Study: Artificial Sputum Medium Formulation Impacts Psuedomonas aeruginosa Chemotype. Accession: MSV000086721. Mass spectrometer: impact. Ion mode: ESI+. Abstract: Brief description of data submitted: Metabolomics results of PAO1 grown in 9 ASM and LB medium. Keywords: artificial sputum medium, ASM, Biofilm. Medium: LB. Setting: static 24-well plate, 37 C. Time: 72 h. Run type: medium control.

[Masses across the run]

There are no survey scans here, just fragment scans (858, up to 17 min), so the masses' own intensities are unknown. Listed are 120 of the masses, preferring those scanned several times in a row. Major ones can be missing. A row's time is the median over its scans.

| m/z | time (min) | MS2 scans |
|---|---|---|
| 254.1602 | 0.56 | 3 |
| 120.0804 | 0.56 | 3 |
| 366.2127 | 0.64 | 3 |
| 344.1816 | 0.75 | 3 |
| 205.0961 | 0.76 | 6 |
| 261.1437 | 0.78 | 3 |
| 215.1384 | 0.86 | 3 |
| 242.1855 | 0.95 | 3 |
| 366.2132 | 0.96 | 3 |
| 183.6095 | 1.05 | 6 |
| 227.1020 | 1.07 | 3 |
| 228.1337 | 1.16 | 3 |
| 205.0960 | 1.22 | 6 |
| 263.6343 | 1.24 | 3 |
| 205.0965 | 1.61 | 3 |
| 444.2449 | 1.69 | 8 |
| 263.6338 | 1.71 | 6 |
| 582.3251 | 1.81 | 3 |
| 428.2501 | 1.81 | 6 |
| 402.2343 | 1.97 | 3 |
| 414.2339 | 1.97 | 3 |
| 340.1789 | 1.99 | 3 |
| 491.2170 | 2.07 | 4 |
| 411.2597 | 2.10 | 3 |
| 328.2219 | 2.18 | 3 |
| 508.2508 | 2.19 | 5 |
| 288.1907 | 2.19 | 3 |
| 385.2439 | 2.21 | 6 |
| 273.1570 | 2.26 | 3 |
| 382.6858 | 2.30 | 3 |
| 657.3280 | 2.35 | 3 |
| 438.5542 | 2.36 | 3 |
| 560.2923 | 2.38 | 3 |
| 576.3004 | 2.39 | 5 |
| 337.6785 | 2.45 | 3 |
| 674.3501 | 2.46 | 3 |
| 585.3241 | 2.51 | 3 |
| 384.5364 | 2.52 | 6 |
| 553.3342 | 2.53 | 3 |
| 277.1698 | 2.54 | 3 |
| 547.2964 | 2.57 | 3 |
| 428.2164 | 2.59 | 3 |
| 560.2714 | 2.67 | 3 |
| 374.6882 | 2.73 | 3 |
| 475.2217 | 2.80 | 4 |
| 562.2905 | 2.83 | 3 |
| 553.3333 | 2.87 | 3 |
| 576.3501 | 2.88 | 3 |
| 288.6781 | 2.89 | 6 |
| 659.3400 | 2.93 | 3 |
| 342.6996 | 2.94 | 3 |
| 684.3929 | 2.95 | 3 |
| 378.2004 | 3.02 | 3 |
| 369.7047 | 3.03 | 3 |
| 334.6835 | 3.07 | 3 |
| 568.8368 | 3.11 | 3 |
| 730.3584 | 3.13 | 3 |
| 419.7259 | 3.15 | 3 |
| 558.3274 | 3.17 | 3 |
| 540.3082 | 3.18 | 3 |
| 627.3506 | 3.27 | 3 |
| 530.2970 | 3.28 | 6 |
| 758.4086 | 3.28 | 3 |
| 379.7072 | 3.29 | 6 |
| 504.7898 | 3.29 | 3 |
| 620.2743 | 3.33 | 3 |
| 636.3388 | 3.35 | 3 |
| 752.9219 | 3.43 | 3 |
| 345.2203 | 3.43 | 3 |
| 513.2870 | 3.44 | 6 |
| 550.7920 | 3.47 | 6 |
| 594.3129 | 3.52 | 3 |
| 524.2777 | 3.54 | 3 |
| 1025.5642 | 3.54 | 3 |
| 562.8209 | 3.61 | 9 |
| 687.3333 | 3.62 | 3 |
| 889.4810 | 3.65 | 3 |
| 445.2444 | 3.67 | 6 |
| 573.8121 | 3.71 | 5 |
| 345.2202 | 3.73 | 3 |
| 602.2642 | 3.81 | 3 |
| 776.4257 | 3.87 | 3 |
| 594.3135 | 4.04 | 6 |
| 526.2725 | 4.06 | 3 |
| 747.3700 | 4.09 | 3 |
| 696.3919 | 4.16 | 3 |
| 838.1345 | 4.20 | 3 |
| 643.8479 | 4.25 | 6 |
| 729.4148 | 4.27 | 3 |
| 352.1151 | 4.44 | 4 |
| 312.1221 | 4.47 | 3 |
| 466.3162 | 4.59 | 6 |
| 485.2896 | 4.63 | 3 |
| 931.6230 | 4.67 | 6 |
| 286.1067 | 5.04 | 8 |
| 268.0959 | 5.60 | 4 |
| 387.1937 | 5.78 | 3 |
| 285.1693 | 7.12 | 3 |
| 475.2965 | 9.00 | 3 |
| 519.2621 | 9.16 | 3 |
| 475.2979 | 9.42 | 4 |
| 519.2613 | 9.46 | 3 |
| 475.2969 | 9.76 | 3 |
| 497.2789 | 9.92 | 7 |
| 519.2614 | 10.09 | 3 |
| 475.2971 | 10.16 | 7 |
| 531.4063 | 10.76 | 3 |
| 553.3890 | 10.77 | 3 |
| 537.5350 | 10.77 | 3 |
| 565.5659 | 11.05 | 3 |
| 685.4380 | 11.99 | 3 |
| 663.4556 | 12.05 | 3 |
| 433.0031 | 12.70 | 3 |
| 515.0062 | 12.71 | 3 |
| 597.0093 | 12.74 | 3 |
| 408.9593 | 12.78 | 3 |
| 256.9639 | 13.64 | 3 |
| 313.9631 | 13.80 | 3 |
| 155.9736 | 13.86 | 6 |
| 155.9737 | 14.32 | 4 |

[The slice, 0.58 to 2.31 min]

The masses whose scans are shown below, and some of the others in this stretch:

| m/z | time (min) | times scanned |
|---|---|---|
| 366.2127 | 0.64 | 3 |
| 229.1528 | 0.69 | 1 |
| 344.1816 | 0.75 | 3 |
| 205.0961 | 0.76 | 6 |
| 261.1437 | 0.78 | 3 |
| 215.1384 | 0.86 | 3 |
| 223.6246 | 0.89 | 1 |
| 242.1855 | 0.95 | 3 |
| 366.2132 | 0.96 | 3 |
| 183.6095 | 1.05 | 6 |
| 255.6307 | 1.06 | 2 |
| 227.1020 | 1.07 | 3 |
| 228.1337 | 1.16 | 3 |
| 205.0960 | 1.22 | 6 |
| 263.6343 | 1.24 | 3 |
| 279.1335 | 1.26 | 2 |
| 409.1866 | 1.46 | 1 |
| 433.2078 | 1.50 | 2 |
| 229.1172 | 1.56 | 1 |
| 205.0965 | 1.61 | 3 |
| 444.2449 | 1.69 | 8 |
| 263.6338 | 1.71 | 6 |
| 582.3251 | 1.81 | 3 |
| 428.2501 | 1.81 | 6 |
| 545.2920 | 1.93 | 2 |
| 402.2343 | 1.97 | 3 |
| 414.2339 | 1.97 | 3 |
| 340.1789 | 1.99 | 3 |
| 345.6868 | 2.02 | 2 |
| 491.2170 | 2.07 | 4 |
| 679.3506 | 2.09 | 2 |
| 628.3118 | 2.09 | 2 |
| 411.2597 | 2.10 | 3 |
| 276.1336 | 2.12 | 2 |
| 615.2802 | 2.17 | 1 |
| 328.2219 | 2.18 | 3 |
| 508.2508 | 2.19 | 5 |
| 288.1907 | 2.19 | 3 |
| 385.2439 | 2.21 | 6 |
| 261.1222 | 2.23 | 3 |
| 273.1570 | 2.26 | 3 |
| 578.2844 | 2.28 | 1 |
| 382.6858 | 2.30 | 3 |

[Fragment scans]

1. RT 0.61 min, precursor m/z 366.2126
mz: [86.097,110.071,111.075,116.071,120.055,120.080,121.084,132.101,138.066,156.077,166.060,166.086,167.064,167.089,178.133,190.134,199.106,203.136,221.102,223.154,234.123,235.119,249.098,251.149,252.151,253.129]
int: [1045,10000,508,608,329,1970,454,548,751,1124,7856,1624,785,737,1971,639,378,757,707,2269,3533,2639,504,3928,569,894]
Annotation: Ion C17H28N5O4+, likely [M+H]+ of C17H27N5O4; structure open. Estimated probability 0.99.
Ranked candidates for C17H27N5O4 [M+H]+: CC(C)CC(N)C(=O)NC(Cc1cnc[nH]1)C(=O)N1CCCC1C(=O)O 0.47 | CCC(C)C(N)C(=O)NC(Cc1cnc[nH]1)C(=O)N1CCCC1C(=O)O 0.11 | other 0.42
Assigned peaks: 86.097 C5H12N+ | 110.071 C5H8N3+ | 116.071 C5H10NO2+ | 120.080 C8H10N+ | 132.101 C6H14NO2+ | 138.066 C6H8N3O+ | 156.077 C6H10N3O2+ | 166.060 C7H8N3O2+ | 166.086 C9H12NO2+ | 178.133 C10H16N3+ (C7H12N2O4 lost) | 190.134 C11H16N3+ (C6H12N2O4 lost) | 221.102 C10H13N4O2+ (C7H15NO2 lost) | 223.154 C11H19N4O+ (C6H9NO3 lost) | 234.123 C12H16N3O2+ (C5H12N2O2 lost) | 235.119 C11H15N4O2+ (C6H13NO2 lost) | 249.098 C11H13N4O3+ (C6H15NO lost) | 251.149 C12H19N4O2+ (C5H9NO2 lost) | 253.129 C11H17N4O3+ (C6H11NO lost)

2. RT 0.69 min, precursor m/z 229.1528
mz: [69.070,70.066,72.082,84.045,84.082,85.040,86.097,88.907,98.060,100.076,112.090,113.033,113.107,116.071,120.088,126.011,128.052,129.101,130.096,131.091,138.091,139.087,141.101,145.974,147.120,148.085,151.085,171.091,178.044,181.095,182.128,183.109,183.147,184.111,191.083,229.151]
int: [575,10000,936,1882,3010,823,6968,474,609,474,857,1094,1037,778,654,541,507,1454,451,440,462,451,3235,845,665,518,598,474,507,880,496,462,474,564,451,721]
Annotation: Tentative composition C11H21N2O3+. Estimated probability 0.69. Likely class: Carboxylic acids and derivatives.
Assigned peaks: 69.070 C5H9+ (C6H12N2O3 lost) | 70.066 C4H8N+ (C7H13NO3 lost) | 72.082 C4H10N+ (C7H11NO3 lost) | 84.045 C4H6NO+ (C7H15NO2 lost) | 85.040 C3H5N2O+ (C8H16O2 lost) | 86.097 C5H12N+ (C6H9NO3 lost) | 98.060 C5H8NO+ (C6H13NO2 lost) | 100.076 C5H10NO+ (C6H11NO2 lost) | 113.033 C4H5N2O2+ (C7H16O lost) | 113.107 C6H13N2+ (C5H8O3 lost) | 116.071 C5H10NO2+ (C6H11NO lost) | 129.101 C6H13N2O+ (C5H8O2 lost) | 138.091 C8H12NO+ (C3H9NO2 lost) | 139.087 C7H11N2O+ (C4H10O2 lost) | 141.101 C7H13N2O+ (C4H8O2 lost) | 151.085 C8H11N2O+

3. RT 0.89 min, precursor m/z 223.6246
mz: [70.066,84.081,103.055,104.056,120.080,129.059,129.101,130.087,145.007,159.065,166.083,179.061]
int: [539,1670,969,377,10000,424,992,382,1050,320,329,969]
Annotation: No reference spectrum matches. Formula: undetermined.

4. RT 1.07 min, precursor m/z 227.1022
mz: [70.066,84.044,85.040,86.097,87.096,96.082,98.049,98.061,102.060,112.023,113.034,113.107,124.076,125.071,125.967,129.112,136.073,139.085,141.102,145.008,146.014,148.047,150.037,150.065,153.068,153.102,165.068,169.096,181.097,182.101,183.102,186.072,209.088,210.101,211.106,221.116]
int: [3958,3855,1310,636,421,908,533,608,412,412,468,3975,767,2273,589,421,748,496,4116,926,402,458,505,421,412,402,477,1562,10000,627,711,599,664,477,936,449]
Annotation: Ion C10H15N2O4+, likely [M+H]+ of C10H14N2O4; structure open. Estimated probability 0.93. Likely class: Carboxylic acids and derivatives.
Ranked candidates for C10H14N2O4 [M+H]+: Cyclo(Pro-Glu), O=C(O)CCC1NC(=O)C2CCCN2C1=O 0.50 | other 0.50
Assigned peaks: 84.044 C4H6NO+ (C6H9NO3 lost) | 85.040 C3H5N2O+ (C7H10O3 lost) | 86.097 C5H12N+ (C5H3NO4 lost) | 96.082 C6H10N+ (C4H5NO4 lost) | 113.034 C4H5N2O2+ (C6H10O2 lost) | 113.107 C6H13N2+ (C4H2O4 lost) | 124.076 C7H10NO+ (C3H5NO3 lost) | 125.071 C6H9N2O+ (C4H6O3 lost) | 141.102 C7H13N2O+ (C3H2O3 lost) | 153.102 C8H13N2O+ (C2H2O3 lost) | 169.096 C8H13N2O2+ (C2H2O2 lost) | 181.097 C9H13N2O2+ (CH2O2 lost)

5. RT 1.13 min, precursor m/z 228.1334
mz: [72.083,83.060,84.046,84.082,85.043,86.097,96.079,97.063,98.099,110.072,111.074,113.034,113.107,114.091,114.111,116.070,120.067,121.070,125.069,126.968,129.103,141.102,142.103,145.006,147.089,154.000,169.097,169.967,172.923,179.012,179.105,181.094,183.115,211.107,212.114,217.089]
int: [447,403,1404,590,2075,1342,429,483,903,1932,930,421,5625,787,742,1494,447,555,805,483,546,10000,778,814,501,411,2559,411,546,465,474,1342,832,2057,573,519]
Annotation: Ion C10H18N3O3+, likely [M+H]+ of C10H17N3O3; structure open. Estimated probability 0.94. Likely class: Carboxylic acids and derivatives.
Ranked candidates for C10H17N3O3 [M+H]+: CC(C)CC1NC(=O)C(CC(N)=O)NC1=O 0.13 | Cordycedipeptide A, CCC(C)C1NC(=O)C(CC(N)=O)NC1=O 0.13 | other 0.74
Assigned peaks: 83.060 C4H7N2+ (C6H11NO3 lost) | 84.082 C5H10N+ (C5H8N2O3 lost) | 86.097 C5H12N+ (C5H6N2O3 lost) | 110.072 C5H8N3+ (C5H10O3 lost) | 113.034 C4H5N2O2+ (C6H13NO lost) | 113.107 C6H13N2+ (C4H5NO3 lost) | 114.091 C6H12NO+ (C4H6N2O2 lost) | 116.070 C5H10NO2+ (C5H8N2O lost) | 129.103 C6H13N2O+ (C4H5NO2 lost) | 141.102 C7H13N2O+ (C3H5NO2 lost) | 169.097 C8H13N2O2+ (C2H5NO lost) | 211.107 C10H15N2O3+ (NH3 lost)

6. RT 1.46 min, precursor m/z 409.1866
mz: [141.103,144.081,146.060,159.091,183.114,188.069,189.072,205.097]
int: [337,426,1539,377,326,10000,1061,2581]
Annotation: Ion formula C22H25N4O4+; adduct and structure open. Estimated probability 0.99. Likely class: Indoles and derivatives.
Assigned peaks: 144.081 C10H10N+ | 146.060 C9H8NO+ | 188.069 C11H10NO2+ | 205.097 C11H13N2O2+

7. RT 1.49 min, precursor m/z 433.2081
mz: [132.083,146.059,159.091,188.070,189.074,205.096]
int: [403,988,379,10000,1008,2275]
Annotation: Ion C21H29N4O6+, likely [M+H]+ of C21H28N4O6; structure open. Estimated probability 0.96.
Assigned peaks: 146.059 C9H8NO+ | 188.070 C11H10NO2+ | 205.096 C11H13N2O2+

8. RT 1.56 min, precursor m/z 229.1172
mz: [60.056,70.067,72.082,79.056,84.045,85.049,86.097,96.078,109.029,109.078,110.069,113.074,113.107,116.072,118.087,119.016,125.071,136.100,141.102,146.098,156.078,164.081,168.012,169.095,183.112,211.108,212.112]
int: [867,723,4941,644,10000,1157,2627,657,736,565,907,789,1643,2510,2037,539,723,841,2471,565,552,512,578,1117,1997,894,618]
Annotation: Ion C10H17N2O4+, likely [M+H]+ of C10H16N2O4; structure open. Estimated probability 0.82. Likely class: Carboxylic acids and derivatives.
Assigned peaks: 72.082 C4H10N+ (C6H7NO4 lost) | 84.045 C4H6NO+ (C6H11NO3 lost) | 86.097 C5H12N+ (C5H5NO4 lost) | 109.029 C6H5O2+ (C4H12N2O2 lost) | 113.107 C6H13N2+ (C4H4O4 lost) | 116.072 C5H10NO2+ (C5H7NO2 lost) | 118.087 C5H12NO2+ (C5H5NO2 lost) | 125.071 C6H9N2O+ (C4H8O3 lost) | 141.102 C7H13N2O+ (C3H4O3 lost) | 183.112 C9H15N2O2+ (CH2O2 lost) | 211.108 C10H15N2O3+ (H2O lost)

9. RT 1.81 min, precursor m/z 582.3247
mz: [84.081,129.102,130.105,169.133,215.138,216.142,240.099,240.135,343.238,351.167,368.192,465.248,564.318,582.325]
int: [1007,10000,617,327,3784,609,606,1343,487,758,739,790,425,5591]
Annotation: Ion C26H44N7O8+, likely [M+H]+ of C26H43N7O8; structure open. Estimated probability 0.96. Likely class: Polypeptides.
Assigned peaks: 84.081 C5H10N+ | 129.102 C6H13N2O+ | 215.138 C10H19N2O3+ | 240.135 C11H18N3O3+ | 343.238 C21H31N2O2+ | 351.167 C16H23N4O5+ | 368.192 C16H26N5O5+ | 582.325 C26H44N7O8+ (precursor)

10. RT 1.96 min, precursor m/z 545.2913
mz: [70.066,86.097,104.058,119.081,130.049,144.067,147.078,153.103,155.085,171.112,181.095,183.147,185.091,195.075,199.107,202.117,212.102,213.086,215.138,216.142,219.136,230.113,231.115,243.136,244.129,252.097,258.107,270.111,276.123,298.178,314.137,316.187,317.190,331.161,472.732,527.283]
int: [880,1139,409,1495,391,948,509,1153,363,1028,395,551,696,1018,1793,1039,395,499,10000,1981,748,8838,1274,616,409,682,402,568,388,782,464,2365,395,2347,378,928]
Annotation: Ion C23H41N6O9+, likely [M+H]+ of C23H40N6O9; structure open. Estimated probability 0.97. Likely class: Carboxylic acids and derivatives.
Ranked candidates for C23H40N6O9 [M+H]+: CC(C)C(NC(=O)C1CCCN1C(=O)C(NC(=O)C(CCC(N)=O)NC(=O)C(N)C(C)O)C(C)O)C(=O)O (in silico) 0.22 | other 0.78
Assigned peaks: 70.066 C4H8N+ | 86.097 C5H12N+ | 119.081 C4H11N2O2+ | 153.103 C8H13N2O+ | 171.112 C8H15N2O2+ | 185.091 C8H13N2O3+ | 195.075 C9H11N2O3+ | 199.107 C9H15N2O3+ | 213.086 C9H13N2O4+ | 215.138 C10H19N2O3+ | 230.113 C9H16N3O4+ | 244.129 C10H18N3O4+ | 252.097 C11H14N3O4+ | 258.107 C10H16N3O5+ | 316.187 C14H26N3O5+ | 331.161 C13H23N4O6+ | 527.283 C23H39N6O8+ (H2O lost)

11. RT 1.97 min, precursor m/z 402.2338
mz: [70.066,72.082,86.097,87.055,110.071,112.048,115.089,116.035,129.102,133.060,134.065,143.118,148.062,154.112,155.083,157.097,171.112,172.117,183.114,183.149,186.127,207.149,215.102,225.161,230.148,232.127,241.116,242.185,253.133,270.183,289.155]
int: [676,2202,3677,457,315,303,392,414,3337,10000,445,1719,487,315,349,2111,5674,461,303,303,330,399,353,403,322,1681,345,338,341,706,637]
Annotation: Ion C17H32N5O6+, likely [M+H]+ of C17H31N5O6; structure open. Estimated probability 0.98. Likely class: Polypeptides.
Ranked candidates for C17H31N5O6 [M+H]+: CC(C)CC(N)C(=O)NCC(=O)NC(C(=O)NC(CC(N)=O)C(=O)O)C(C)C (in silico) 0.07 | CCC(C)C(N)C(=O)NCC(=O)NC(C(=O)NC(CC(N)=O)C(=O)O)C(C)C (in silico) 0.06 | other 0.87
Assigned peaks: 70.066 C4H8N+ | 86.097 C5H12N+ | 87.055 C3H7N2O+ | 116.035 C4H6NO3+ | 129.102 C6H13N2O+ | 133.060 C4H9N2O3+ | 143.118 C7H15N2O+ | 148.062 C6H6N5+ | 157.097 C7H13N2O2+ | 171.112 C8H15N2O2+ | 232.127 C9H18N3O4+ (C8H14N2O2 lost) | 289.155 C16H21N2O3+

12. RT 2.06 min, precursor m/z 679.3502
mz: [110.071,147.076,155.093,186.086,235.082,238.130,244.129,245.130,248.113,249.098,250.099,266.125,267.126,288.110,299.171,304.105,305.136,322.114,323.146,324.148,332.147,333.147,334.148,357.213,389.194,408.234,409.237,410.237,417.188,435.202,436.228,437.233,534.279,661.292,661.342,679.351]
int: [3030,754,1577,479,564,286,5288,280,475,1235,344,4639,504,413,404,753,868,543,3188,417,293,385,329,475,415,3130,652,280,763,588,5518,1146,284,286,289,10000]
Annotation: Ion C29H47N10O9+, likely [M+H]+ of C29H46N10O9; structure open. Estimated probability 0.97. Likely class: Polypeptides.
Ranked candidates for C29H46N10O9 [M+H]+: CC(C)CC(NC(=O)CNC(=O)C(CCC(N)=O)NC(=O)C(N)Cc1cnc[nH]1)C(=O)N1CCCC1C(=O)NC(CCC(N)=O)C(=O)O 0.46 | CCC(C)C(NC(=O)CNC(=O)C(CCC(N)=O)NC(=O)C(N)Cc1cnc[nH]1)C(=O)N1CCCC1C(=O)NC(CCC(N)=O)C(=O)O (in silico) 0.05 | other 0.49
Assigned peaks: 110.071 C5H8N3+ | 147.076 C5H11N2O3+ | 155.093 C6H11N4O+ | 186.086 C7H12N3O3+ | 238.130 C10H16N5O2+ | 288.110 C13H14N5O3+ | 661.342 C29H45N10O8+ (H2O lost) | 679.351 C29H47N10O9+ (precursor)

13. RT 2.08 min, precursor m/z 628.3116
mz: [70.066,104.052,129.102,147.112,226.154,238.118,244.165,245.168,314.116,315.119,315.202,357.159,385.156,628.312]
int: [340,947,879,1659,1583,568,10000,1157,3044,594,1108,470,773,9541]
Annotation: Ion C27H46N7O8S+, likely [M+H]+ of C27H45N7O8S; structure open. Estimated probability 0.95. Likely class: Polypeptides.
Ranked candidates for C27H45N7O8S [M+H]+: CSCCC(NC(=O)C(C)NC(=O)C1CCC(=O)N1)C(=O)NC(C)C(=O)N1CCCC1C(=O)NC(CCCCN)C(=O)O (in silico) 0.20 | other 0.80
Assigned peaks: 104.052 C4H10NS+ | 129.102 C6H13N2O+ | 147.112 C6H15N2O2+ | 226.154 C11H20N3O2+ | 238.118 C11H16N3O3+ | 244.165 C11H22N3O3+ | 315.202 C14H27N4O4+ | 385.156 C16H25N4O5S+ | 628.312 C27H46N7O8S+ (precursor)

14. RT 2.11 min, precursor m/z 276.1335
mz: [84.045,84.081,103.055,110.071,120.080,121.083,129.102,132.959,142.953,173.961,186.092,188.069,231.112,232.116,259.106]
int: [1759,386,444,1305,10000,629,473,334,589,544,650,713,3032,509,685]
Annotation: Ion formula C14H18N3O3+; adduct and structure open. Estimated probability 1.00. Likely class: Carboxylic acids and derivatives.
Assigned peaks: 84.045 C4H6NO+ (C10H12N2O2 lost) | 103.055 C8H7+ (C6H11N3O3 lost) | 110.071 C5H8N3+ (C9H10O3 lost) | 120.080 C8H10N+ (C6H8N2O3 lost) | 129.102 C6H13N2O+ (C8H5NO2 lost) | 186.092 C12H12NO+ (C2H6N2O2 lost) | 188.069 C11H10NO2+ (C3H8N2O lost) | 231.112 C13H15N2O2+ (CH3NO lost) | 259.106 C14H15N2O3+ (NH3 lost)

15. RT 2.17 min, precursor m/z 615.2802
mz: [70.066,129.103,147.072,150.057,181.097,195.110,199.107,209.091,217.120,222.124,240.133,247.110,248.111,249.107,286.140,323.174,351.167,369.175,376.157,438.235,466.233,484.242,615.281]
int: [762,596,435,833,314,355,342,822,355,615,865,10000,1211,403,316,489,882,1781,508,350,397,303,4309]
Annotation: Ion C26H43N6O9S+, likely [M+H]+ of C26H42N6O9S; structure open. Estimated probability 0.91. Likely class: Polypeptides.
Ranked candidates for C26H42N6O9S [M+H]+: CSCCC(NC(=O)C1CCCN1C(=O)C(CCC(=O)O)NC(=O)C(CCCCN)NC(=O)C1CCC(=O)N1)C(=O)O (in silico) 0.23 | other 0.77
Assigned peaks: 70.066 C4H8N+ | 129.103 C6H13N2O+ | 150.057 C5H12NO2S+ | 209.091 C10H13N2O3+ | 222.124 C11H16N3O2+ | 240.133 C11H18N3O3+ | 369.175 C16H25N4O6+ | 615.281 C26H43N6O9S+ (precursor)

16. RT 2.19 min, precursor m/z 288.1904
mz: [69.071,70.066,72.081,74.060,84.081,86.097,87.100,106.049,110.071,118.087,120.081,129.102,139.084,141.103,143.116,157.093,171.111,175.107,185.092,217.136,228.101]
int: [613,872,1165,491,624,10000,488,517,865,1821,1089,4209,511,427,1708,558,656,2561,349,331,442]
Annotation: Ion C13H26N3O4+, likely [M+H]+ of C13H25N3O4; structure open. Estimated probability 0.94. Likely class: Polypeptides.
Ranked candidates for C13H25N3O4 [M+H]+: Leu-Gly-Val, CC(C)CC(N)C(=O)NCC(=O)NC(C(=O)O)C(C)C 0.27 | Ile-Gly-Val, CCC(C)C(N)C(=O)NCC(=O)NC(C(=O)O)C(C)C 0.17 | other 0.56
Assigned peaks: 69.071 C5H9+ | 70.066 C4H8N+ | 72.081 C4H10N+ | 74.060 C3H8NO+ | 84.081 C5H10N+ | 86.097 C5H12N+ | 106.049 C3H8NO3+ (C10H18N2O lost) | 110.071 C5H8N3+ (C8H18O4 lost) | 118.087 C5H12NO2+ (C8H14N2O2 lost) | 120.081 C8H10N+ | 129.102 C6H13N2O+ (C7H13NO3 lost) | 141.103 C7H13N2O+ (C6H13NO3 lost) | 175.107 C7H15N2O3+ (C6H11NO lost)

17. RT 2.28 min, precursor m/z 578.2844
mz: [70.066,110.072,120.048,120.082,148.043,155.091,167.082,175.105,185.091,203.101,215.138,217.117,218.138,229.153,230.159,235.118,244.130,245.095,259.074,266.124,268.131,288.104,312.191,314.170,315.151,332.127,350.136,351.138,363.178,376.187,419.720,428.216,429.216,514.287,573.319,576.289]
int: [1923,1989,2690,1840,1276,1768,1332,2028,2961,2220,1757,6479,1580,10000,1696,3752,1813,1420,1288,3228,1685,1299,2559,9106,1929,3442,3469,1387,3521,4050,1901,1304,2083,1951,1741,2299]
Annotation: Tentative composition C24H44N5O9S+. This spectrum alone may not be enough to confirm it. Estimated probability 0.53.
Assigned peaks: 70.066 C4H8N+ | 110.072 C5H8N3+ | 120.048 C4H10NOS+ | 120.082 C8H10N+ | 148.043 C5H10NO2S+ | 167.082 C8H11N2O2+ | 185.091 C8H13N2O3+ | 203.101 C8H15N2O4+ | 215.138 C10H19N2O3+ | 217.117 C9H17N2O4+ | 229.153 C11H21N2O3+ | 312.191 C15H26N3O4+ | 332.127 C13H22N3O5S+ | 350.136 C13H24N3O6S+

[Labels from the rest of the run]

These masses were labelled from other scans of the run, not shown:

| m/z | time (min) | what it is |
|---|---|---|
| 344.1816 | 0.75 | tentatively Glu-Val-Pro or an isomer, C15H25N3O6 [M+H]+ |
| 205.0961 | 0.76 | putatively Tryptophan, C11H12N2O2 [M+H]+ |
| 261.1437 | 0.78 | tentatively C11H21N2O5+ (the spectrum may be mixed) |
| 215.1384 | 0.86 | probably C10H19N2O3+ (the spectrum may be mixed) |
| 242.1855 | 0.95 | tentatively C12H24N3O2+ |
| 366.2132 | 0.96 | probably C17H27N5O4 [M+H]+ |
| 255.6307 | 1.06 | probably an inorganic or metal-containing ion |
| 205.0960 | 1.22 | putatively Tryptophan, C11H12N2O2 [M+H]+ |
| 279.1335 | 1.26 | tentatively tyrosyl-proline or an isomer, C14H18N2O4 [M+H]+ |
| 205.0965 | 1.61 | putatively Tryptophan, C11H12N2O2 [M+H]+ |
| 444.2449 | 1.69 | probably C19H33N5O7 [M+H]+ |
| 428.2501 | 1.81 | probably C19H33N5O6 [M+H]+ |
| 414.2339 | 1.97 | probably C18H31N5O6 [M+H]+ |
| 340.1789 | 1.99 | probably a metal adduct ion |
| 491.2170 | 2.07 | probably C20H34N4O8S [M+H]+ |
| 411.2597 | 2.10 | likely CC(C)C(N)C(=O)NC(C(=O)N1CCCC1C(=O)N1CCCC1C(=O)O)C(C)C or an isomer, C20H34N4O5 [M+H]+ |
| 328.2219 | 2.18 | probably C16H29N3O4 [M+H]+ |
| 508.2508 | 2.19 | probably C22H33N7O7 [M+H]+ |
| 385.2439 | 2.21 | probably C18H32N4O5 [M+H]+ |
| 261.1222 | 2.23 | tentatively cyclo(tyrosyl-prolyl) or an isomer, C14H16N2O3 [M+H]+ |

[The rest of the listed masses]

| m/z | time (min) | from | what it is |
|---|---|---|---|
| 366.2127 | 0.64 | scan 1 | probably C17H27N5O4 [M+H]+ |
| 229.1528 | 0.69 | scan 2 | tentatively C11H21N2O3+ |
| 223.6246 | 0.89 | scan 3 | unlabelled |
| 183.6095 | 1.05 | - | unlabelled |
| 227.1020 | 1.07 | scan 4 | probably C10H14N2O4 [M+H]+ |
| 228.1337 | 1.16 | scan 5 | probably C10H17N3O3 [M+H]+ |
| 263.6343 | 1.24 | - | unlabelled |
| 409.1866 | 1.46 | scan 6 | C22H25N4O4+ |
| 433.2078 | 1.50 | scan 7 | probably C21H28N4O6 [M+H]+ |
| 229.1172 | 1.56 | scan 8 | probably C10H16N2O4 [M+H]+ |
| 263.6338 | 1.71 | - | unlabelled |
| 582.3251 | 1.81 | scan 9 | probably C26H43N7O8 [M+H]+ |
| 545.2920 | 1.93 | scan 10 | probably C23H40N6O9 [M+H]+ |
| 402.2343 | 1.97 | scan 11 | probably C17H31N5O6 [M+H]+ |
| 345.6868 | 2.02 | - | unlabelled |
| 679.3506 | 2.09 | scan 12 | probably C29H46N10O9 [M+H]+ |
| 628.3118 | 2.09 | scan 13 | probably C27H45N7O8S [M+H]+ |
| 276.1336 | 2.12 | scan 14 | C14H18N3O3+ |
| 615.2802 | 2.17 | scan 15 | probably C26H42N6O9S [M+H]+ |
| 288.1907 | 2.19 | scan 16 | probably C13H25N3O4 [M+H]+ |
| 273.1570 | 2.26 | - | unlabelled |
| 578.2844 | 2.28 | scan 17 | tentatively C24H44N5O9S+ |
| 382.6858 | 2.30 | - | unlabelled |